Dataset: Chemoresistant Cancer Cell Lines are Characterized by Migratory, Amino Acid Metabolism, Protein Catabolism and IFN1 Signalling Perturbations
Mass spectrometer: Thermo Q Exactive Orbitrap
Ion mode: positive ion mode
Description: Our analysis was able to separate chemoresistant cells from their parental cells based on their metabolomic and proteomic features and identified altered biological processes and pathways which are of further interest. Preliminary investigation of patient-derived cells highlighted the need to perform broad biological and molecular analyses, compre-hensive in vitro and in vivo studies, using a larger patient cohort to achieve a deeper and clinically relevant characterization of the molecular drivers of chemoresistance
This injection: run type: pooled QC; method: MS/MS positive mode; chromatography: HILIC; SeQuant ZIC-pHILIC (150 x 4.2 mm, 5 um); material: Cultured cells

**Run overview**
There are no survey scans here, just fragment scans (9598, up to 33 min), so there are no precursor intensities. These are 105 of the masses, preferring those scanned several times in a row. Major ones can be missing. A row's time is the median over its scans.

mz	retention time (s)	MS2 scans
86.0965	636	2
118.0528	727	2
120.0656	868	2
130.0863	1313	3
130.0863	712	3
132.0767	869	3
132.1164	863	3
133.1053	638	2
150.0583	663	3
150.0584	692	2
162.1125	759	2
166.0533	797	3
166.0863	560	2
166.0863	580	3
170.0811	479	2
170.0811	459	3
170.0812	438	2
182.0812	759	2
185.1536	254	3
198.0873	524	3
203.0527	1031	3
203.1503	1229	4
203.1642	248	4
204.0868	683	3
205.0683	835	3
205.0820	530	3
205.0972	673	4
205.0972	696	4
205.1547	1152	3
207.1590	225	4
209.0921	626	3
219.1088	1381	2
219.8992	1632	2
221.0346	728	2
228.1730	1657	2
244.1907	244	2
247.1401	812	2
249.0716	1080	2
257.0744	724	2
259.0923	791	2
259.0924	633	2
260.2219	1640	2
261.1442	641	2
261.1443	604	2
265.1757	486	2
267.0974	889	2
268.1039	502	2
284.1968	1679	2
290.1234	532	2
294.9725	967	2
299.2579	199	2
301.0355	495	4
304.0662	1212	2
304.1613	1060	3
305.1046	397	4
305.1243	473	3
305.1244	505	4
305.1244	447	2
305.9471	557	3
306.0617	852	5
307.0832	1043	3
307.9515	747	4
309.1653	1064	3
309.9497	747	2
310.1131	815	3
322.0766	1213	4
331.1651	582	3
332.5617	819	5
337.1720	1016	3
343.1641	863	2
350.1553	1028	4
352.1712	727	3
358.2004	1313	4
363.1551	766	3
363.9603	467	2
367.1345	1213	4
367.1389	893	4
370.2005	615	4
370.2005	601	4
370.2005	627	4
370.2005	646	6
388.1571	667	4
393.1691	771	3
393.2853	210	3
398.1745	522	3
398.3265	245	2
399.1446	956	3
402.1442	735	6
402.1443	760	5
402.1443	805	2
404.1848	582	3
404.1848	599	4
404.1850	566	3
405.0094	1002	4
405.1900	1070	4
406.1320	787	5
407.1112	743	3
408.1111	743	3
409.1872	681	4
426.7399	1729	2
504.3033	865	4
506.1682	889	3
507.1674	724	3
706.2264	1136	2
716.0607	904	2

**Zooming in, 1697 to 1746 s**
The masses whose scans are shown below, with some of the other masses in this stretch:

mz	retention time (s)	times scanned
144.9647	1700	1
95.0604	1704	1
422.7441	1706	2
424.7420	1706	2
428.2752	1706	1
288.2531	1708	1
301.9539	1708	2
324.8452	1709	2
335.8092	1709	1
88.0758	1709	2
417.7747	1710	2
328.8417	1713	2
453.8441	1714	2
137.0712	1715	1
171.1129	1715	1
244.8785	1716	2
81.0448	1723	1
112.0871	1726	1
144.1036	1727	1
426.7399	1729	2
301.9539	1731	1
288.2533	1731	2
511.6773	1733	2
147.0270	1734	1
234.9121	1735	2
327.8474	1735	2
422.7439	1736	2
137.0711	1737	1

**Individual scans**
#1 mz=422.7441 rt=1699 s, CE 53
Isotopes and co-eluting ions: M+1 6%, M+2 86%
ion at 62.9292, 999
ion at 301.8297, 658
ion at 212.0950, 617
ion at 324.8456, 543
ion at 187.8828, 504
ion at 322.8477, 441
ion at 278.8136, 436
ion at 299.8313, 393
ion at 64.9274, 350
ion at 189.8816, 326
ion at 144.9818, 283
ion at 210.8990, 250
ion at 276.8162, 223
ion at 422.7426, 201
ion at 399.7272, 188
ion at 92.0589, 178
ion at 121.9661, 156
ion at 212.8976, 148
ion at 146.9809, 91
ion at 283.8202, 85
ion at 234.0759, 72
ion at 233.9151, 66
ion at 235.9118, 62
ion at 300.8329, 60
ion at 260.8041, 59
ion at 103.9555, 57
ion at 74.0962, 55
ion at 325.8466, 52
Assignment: Reads as inorganic or metal-containing ion. (p = 0.80)

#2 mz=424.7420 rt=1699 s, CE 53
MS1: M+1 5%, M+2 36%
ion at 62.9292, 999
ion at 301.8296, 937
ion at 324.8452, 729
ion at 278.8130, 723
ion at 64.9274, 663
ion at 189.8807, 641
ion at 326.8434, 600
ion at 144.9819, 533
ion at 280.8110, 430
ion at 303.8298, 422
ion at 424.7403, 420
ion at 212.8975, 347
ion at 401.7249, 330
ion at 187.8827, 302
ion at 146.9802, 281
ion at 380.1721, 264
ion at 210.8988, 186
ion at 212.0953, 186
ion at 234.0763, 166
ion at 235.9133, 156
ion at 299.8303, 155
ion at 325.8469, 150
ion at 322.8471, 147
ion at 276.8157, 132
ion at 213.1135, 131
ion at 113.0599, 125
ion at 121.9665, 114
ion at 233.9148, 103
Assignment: Reads as inorganic or metal-containing ion. (p = 0.80)

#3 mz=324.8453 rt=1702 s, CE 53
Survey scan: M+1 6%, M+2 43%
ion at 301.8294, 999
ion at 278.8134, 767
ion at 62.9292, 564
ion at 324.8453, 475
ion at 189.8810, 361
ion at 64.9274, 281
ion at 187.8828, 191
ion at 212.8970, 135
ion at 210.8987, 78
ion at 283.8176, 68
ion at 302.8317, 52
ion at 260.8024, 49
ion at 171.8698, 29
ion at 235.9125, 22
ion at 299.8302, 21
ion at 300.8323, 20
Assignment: Reads as inorganic or metal-containing ion. (p = 0.80)

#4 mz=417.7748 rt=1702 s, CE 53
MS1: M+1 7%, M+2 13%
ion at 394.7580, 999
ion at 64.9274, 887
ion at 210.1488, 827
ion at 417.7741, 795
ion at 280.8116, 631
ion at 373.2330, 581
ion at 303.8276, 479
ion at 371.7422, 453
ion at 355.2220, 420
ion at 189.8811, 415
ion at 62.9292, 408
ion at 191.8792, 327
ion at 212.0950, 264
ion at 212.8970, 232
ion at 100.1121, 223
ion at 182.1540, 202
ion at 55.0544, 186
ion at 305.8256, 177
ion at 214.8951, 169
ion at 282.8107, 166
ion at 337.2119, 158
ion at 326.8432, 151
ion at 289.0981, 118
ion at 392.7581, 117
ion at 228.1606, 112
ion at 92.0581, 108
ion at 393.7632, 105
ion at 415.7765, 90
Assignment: Reads as inorganic or metal-containing ion. (p = 0.80)

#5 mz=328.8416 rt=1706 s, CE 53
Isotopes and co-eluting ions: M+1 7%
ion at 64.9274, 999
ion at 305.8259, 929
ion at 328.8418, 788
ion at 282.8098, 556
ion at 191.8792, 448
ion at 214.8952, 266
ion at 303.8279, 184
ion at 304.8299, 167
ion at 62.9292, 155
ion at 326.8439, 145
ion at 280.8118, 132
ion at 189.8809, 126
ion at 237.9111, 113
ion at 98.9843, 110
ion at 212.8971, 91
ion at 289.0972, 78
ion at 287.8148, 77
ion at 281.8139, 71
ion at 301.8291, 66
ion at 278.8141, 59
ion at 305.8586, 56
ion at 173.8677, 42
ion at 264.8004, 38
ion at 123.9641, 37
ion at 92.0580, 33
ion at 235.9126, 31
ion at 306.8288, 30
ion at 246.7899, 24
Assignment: Reads as inorganic or metal-containing ion. (p = 0.80)

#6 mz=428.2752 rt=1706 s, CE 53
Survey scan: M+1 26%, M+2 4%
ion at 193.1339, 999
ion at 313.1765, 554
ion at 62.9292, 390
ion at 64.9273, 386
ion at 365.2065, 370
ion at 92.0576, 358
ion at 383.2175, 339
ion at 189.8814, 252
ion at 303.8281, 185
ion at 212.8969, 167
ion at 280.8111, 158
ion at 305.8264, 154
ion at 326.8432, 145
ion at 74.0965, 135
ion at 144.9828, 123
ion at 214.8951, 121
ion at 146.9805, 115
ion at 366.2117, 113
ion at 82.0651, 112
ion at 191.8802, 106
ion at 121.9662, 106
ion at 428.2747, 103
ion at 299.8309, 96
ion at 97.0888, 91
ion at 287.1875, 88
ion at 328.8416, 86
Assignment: Neutral losses: C2H7N to 383.2175. Fragments with one fitting formula: 82.0651 C5H8N+, 74.0965 C4H12N+.

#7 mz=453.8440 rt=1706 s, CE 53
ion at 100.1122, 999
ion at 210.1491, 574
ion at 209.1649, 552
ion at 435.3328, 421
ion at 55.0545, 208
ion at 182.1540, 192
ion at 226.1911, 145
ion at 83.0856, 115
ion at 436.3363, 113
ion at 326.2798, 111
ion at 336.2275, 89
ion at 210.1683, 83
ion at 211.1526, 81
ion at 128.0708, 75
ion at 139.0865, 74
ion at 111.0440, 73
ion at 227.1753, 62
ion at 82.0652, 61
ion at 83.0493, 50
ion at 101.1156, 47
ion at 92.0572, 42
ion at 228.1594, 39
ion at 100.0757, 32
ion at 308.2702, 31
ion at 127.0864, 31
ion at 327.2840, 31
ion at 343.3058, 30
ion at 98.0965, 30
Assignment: Fragments with one fitting formula: 139.0865 C7H11N2O+, 128.0708 C6H10NO2+, 111.0440 C6H7O2+, 100.1122 C6H14N+, 83.0856 C6H11+, 82.0652 C5H8N+, 55.0545 C4H7+. The spectrum may be mixed.

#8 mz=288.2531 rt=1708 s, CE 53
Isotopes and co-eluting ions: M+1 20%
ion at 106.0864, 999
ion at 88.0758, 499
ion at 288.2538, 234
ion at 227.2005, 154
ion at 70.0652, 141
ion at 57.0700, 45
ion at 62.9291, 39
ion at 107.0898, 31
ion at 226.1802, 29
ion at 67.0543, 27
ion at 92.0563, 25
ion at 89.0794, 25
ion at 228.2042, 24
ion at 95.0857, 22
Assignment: [M+H]+ of Lauryl diethanolamide (C16H33NO3); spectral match. C(CC)CCCCCCCCC(=O)N(CCO)CCO Branching and double-bond position are not determined by this spectrum.
Peak formulas, by exact mass:
288.2538 = C16H34NO3+ precursor
227.2005 = C14H27O2+ (C2H7NO lost)
106.0864 = C4H12NO2+ (C12H22O lost)
95.0857 = C7H11+
88.0758 = C4H10NO+
70.0652 = C4H8N+
67.0543 = C5H7+
57.0700 = C4H9+

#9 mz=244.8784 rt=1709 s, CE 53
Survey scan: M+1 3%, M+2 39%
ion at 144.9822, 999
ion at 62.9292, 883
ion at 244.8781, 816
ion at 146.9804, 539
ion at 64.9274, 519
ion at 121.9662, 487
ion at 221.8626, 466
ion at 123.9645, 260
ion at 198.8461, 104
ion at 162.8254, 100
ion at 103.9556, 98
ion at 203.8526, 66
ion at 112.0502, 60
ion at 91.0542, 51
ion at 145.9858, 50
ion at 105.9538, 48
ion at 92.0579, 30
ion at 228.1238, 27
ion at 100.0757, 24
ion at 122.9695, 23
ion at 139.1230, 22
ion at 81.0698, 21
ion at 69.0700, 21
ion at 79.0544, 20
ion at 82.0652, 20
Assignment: Reads as inorganic or metal-containing ion. (p = 0.80)

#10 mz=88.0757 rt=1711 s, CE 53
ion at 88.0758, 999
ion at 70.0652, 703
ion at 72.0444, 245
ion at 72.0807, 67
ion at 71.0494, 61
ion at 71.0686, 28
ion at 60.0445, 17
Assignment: Ion formula C4H10NO+; adduct and structure open. (p = 0.96).
Peak formulas, by exact mass:
88.0758 = C4H10NO+ precursor
72.0444 = C3H6NO+ (CH4 lost)
71.0494 = C4H7O+ (NH3 lost)
70.0652 = C4H8N+ (H2O lost)

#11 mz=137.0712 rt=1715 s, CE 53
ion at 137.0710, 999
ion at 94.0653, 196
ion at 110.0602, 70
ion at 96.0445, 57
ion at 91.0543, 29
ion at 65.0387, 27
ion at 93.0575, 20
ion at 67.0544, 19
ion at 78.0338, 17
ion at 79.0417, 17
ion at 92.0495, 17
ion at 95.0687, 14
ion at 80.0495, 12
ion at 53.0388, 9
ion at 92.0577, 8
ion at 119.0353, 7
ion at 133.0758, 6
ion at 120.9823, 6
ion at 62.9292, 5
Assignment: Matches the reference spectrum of 1-Methylnicotinamide. Formula C7H9N2O, ion [M]+, structure C[n+]1cccc(C(N)=O)c1. Belongs to Pyridines and derivatives.
Peak formulas, by exact mass:
137.0710 = C7H9N2O+ precursor
110.0602 = C6H8NO+ (HCN lost)
96.0445 = C5H6NO+ (C2H3N lost)
94.0653 = C6H8N+ (HNCO lost)
93.0575 = C6H7N+•
92.0495 = C6H6N+ (CH3NO lost)
80.0495 = C5H6N+ (C2H3NO lost)
78.0338 = C5H4N+ (C2H5NO lost)
67.0544 = C5H7+ (C2H2N2O lost)
65.0387 = C5H5+ (C2H4N2O lost)
53.0388 = C4H5+ (C3H4N2O lost)

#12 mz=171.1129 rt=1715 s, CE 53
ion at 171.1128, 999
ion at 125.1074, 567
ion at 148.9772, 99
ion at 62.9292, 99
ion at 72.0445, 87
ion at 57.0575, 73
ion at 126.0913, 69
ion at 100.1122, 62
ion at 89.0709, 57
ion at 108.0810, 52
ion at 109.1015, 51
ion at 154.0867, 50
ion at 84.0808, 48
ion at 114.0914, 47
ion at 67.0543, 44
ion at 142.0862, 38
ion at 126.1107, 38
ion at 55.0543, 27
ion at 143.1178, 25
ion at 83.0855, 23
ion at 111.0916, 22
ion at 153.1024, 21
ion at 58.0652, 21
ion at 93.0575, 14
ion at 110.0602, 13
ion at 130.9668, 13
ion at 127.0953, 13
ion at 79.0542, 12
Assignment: Ion formula C8H15N2O2+; adduct and structure open. (p = 1.00).
Peak formulas, by exact mass:
171.1128 = C8H15N2O2+ precursor
154.0867 = C8H12NO2+ (NH3 lost)
143.1178 = C7H15N2O+ (CO lost)
142.0862 = C7H12NO2+ (CH3N lost)
126.0913 = C7H12NO+ (CH3NO lost)
125.1074 = C7H13N2+ (CH2O2 lost)
114.0914 = C6H12NO+ (C2H3NO lost)
108.0810 = C7H10N+ (CH5NO2 lost)
100.1122 = C6H14N+ (C2HNO2 lost)
89.0709 = C3H9N2O+ (C5H6O lost)
84.0808 = C5H10N+ (C3H5NO2 lost)
83.0855 = C6H11+ (C2H4N2O2 lost)
72.0445 = C3H6NO+ (C5H9NO lost)
67.0543 = C5H7+ (C3H8N2O2 lost)
55.0543 = C4H7+ (C4H8N2O2 lost)

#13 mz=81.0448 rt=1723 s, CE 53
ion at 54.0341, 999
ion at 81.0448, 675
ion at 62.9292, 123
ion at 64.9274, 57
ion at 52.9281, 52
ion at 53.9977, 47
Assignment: Ion formula C4H5N2+; adduct and structure open. (p = 1.00).
Peak formulas, by exact mass:
81.0448 = C4H5N2+ precursor
54.0341 = C3H4N+ (HCN lost)
Ranked candidates for C4H4N2 [M+H]+:
Pyrimidine, c1cncnc1: 0.11
Pyridazine, c1ccnnc1: 0.08
Pyrazine, c1cnccn1: 0.07
none of these: 0.74

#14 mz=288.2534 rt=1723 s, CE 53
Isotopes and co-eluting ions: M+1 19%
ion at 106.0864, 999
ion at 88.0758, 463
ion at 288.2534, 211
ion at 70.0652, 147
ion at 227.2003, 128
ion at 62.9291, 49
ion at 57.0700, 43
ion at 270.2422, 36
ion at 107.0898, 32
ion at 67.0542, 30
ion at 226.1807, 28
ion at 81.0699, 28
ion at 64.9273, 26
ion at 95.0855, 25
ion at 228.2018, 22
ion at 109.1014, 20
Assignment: Putatively Lauryl diethanolamide (C16H33NO3, [M+H]+): CCCCCCCCCCCC(=O)N(CCO)CCO Branching and double-bond position are not determined by this spectrum. Belongs to Lipids and lipid-like molecules / Fatty Acyls.
Peak formulas, by exact mass:
288.2534 = C16H34NO3+ precursor
270.2422 = C16H32NO2+ (H2O lost)
227.2003 = C14H27O2+ (C2H7NO lost)
109.1014 = C8H13+
106.0864 = C4H12NO2+ (C12H22O lost)
95.0855 = C7H11+
88.0758 = C4H10NO+
81.0699 = C6H9+
70.0652 = C4H8N+
67.0542 = C5H7+
57.0700 = C4H9+

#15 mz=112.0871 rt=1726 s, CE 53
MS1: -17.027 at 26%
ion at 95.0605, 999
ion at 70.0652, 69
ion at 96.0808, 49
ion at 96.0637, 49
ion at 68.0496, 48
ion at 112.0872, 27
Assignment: Ion formula C5H10N3+; adduct and structure open. (p = 1.00).
Peak formulas, by exact mass:
112.0872 = C5H10N3+ precursor
95.0605 = C5H7N2+ (NH3 lost)
70.0652 = C4H8N+ (CH2N2 lost)
68.0496 = C4H6N+ (CH4N2 lost)

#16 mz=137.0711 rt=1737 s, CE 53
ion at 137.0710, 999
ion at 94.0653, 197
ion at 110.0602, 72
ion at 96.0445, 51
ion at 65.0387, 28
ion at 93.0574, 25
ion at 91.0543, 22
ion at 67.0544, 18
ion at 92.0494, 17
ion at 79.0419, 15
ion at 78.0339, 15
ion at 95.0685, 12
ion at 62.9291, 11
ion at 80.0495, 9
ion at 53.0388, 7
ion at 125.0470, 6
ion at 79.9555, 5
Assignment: 1-Methylnicotinamide, C7H9N2O, [M]+, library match (level 2). SMILES C[n+]1cccc(C(N)=O)c1. Class: Organoheterocyclic compounds / Pyridines and derivatives.
Peak formulas, by exact mass:
137.0710 = C7H9N2O+ precursor
110.0602 = C6H8NO+ (HCN lost)
96.0445 = C5H6NO+ (C2H3N lost)
94.0653 = C6H8N+ (HNCO lost)
93.0574 = C6H7N+•
92.0494 = C6H6N+ (CH3NO lost)
80.0495 = C5H6N+ (C2H3NO lost)
78.0339 = C5H4N+ (C2H5NO lost)
67.0544 = C5H7+ (C2H2N2O lost)
65.0387 = C5H5+ (C2H4N2O lost)
53.0388 = C4H5+ (C3H4N2O lost)

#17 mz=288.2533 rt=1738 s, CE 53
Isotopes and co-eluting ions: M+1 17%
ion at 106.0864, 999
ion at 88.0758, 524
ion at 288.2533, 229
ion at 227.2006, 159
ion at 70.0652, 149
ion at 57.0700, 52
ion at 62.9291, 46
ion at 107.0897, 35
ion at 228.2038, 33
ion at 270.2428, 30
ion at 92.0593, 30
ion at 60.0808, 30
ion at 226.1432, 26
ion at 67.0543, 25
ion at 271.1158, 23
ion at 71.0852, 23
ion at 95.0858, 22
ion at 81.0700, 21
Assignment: Putatively Lauryl diethanolamide (C16H33NO3, [M+H]+): CCCCCCCCCCCC(=O)N(CCO)CCO Chain isomers are possible.
Peak formulas, by exact mass:
288.2533 = C16H34NO3+ precursor
270.2428 = C16H32NO2+ (H2O lost)
227.2006 = C14H27O2+ (C2H7NO lost)
106.0864 = C4H12NO2+ (C12H22O lost)
95.0858 = C7H11+
88.0758 = C4H10NO+
81.0700 = C6H9+
71.0852 = C5H11+
70.0652 = C4H8N+
67.0543 = C5H7+
57.0700 = C4H9+

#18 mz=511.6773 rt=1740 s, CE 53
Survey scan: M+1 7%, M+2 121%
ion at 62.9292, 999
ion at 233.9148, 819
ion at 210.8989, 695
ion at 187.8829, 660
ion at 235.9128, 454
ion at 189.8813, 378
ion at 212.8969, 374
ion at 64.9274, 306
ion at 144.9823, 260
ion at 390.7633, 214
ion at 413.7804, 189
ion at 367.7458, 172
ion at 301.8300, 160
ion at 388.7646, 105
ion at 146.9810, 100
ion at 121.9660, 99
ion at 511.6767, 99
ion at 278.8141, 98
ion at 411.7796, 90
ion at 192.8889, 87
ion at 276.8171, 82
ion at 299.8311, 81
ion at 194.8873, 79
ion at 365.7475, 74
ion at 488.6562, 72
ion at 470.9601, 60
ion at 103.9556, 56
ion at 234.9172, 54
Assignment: Reads as inorganic or metal-containing ion. (p = 0.80)

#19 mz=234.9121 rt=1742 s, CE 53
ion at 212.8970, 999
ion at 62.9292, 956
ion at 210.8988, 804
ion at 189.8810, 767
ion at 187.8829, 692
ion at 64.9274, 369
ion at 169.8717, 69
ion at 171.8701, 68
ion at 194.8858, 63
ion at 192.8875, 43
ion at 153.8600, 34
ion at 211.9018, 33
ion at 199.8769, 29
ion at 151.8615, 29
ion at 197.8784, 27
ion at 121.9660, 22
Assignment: Reads as inorganic or metal-containing ion. (p = 0.80) The spectrum may be mixed.

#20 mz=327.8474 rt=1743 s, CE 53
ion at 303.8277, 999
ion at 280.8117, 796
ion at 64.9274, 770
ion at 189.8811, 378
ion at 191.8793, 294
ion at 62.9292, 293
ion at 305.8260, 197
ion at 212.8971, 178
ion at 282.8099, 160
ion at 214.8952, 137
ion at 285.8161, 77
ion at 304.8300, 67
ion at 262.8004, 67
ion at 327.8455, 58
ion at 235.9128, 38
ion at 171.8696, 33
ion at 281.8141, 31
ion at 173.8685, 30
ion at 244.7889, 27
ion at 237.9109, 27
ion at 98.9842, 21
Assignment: Reads as inorganic or metal-containing ion. (p = 0.80)

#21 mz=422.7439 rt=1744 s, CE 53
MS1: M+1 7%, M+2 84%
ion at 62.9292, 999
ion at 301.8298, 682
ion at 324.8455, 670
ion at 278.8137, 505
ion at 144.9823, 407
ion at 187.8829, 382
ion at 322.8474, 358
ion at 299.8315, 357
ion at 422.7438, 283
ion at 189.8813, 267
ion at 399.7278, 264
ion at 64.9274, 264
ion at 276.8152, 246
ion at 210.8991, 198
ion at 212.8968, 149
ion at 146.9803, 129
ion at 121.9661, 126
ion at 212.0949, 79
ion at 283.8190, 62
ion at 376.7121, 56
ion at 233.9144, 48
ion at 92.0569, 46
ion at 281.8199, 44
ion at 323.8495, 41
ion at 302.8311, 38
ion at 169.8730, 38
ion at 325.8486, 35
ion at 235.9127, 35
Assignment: Reads as inorganic or metal-containing ion. (p = 0.80)

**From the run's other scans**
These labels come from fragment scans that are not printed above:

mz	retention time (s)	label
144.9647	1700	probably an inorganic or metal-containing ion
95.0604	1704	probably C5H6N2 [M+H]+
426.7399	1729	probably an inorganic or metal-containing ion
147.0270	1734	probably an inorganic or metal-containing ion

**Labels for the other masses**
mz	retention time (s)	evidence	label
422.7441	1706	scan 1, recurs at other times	probably an inorganic or metal-containing ion (perhaps background, or a peak's tail)
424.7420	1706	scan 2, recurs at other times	probably an inorganic or metal-containing ion (perhaps background, or a peak's tail)
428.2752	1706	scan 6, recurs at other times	unknown (perhaps background, or a peak's tail)
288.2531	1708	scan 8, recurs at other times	putatively Lauryl diethanolamide or an isomer, C16H33NO3 [M+H]+, usually a lab contaminant (perhaps background, or a peak's tail)
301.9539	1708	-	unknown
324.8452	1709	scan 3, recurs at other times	probably an inorganic or metal-containing ion (perhaps background, or a peak's tail)
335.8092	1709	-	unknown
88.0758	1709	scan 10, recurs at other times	C4H10NO+ (perhaps background, or a peak's tail)
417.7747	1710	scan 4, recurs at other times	probably an inorganic or metal-containing ion (perhaps background, or a peak's tail)
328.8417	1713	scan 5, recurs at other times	probably an inorganic or metal-containing ion (perhaps background, or a peak's tail)
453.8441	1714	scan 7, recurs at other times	unknown (perhaps background, or a peak's tail)
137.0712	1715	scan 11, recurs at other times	putatively 1-Methylnicotinamide, C7H9N2O [M]+ (perhaps background, or a peak's tail)
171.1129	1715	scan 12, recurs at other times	C8H15N2O2+ (perhaps background, or a peak's tail)
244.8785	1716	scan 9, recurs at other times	probably an inorganic or metal-containing ion (perhaps background, or a peak's tail)
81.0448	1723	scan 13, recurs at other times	C4H5N2+ (perhaps background, or a peak's tail)
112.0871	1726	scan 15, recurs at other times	C5H10N3+ (perhaps background, or a peak's tail)
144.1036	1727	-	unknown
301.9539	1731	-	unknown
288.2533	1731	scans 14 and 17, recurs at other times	putatively Lauryl diethanolamide or an isomer, C16H33NO3 [M+H]+, usually a lab contaminant (perhaps background, or a peak's tail)
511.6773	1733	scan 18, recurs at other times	probably an inorganic or metal-containing ion (perhaps background, or a peak's tail)
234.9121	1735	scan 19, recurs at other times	probably an inorganic or metal-containing ion (perhaps background, or a peak's tail)
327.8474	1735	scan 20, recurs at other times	probably an inorganic or metal-containing ion (perhaps background, or a peak's tail)
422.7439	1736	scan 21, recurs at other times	probably an inorganic or metal-containing ion (perhaps background, or a peak's tail)
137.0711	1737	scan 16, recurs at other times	putatively 1-Methylnicotinamide, C7H9N2O [M]+ (perhaps background, or a peak's tail)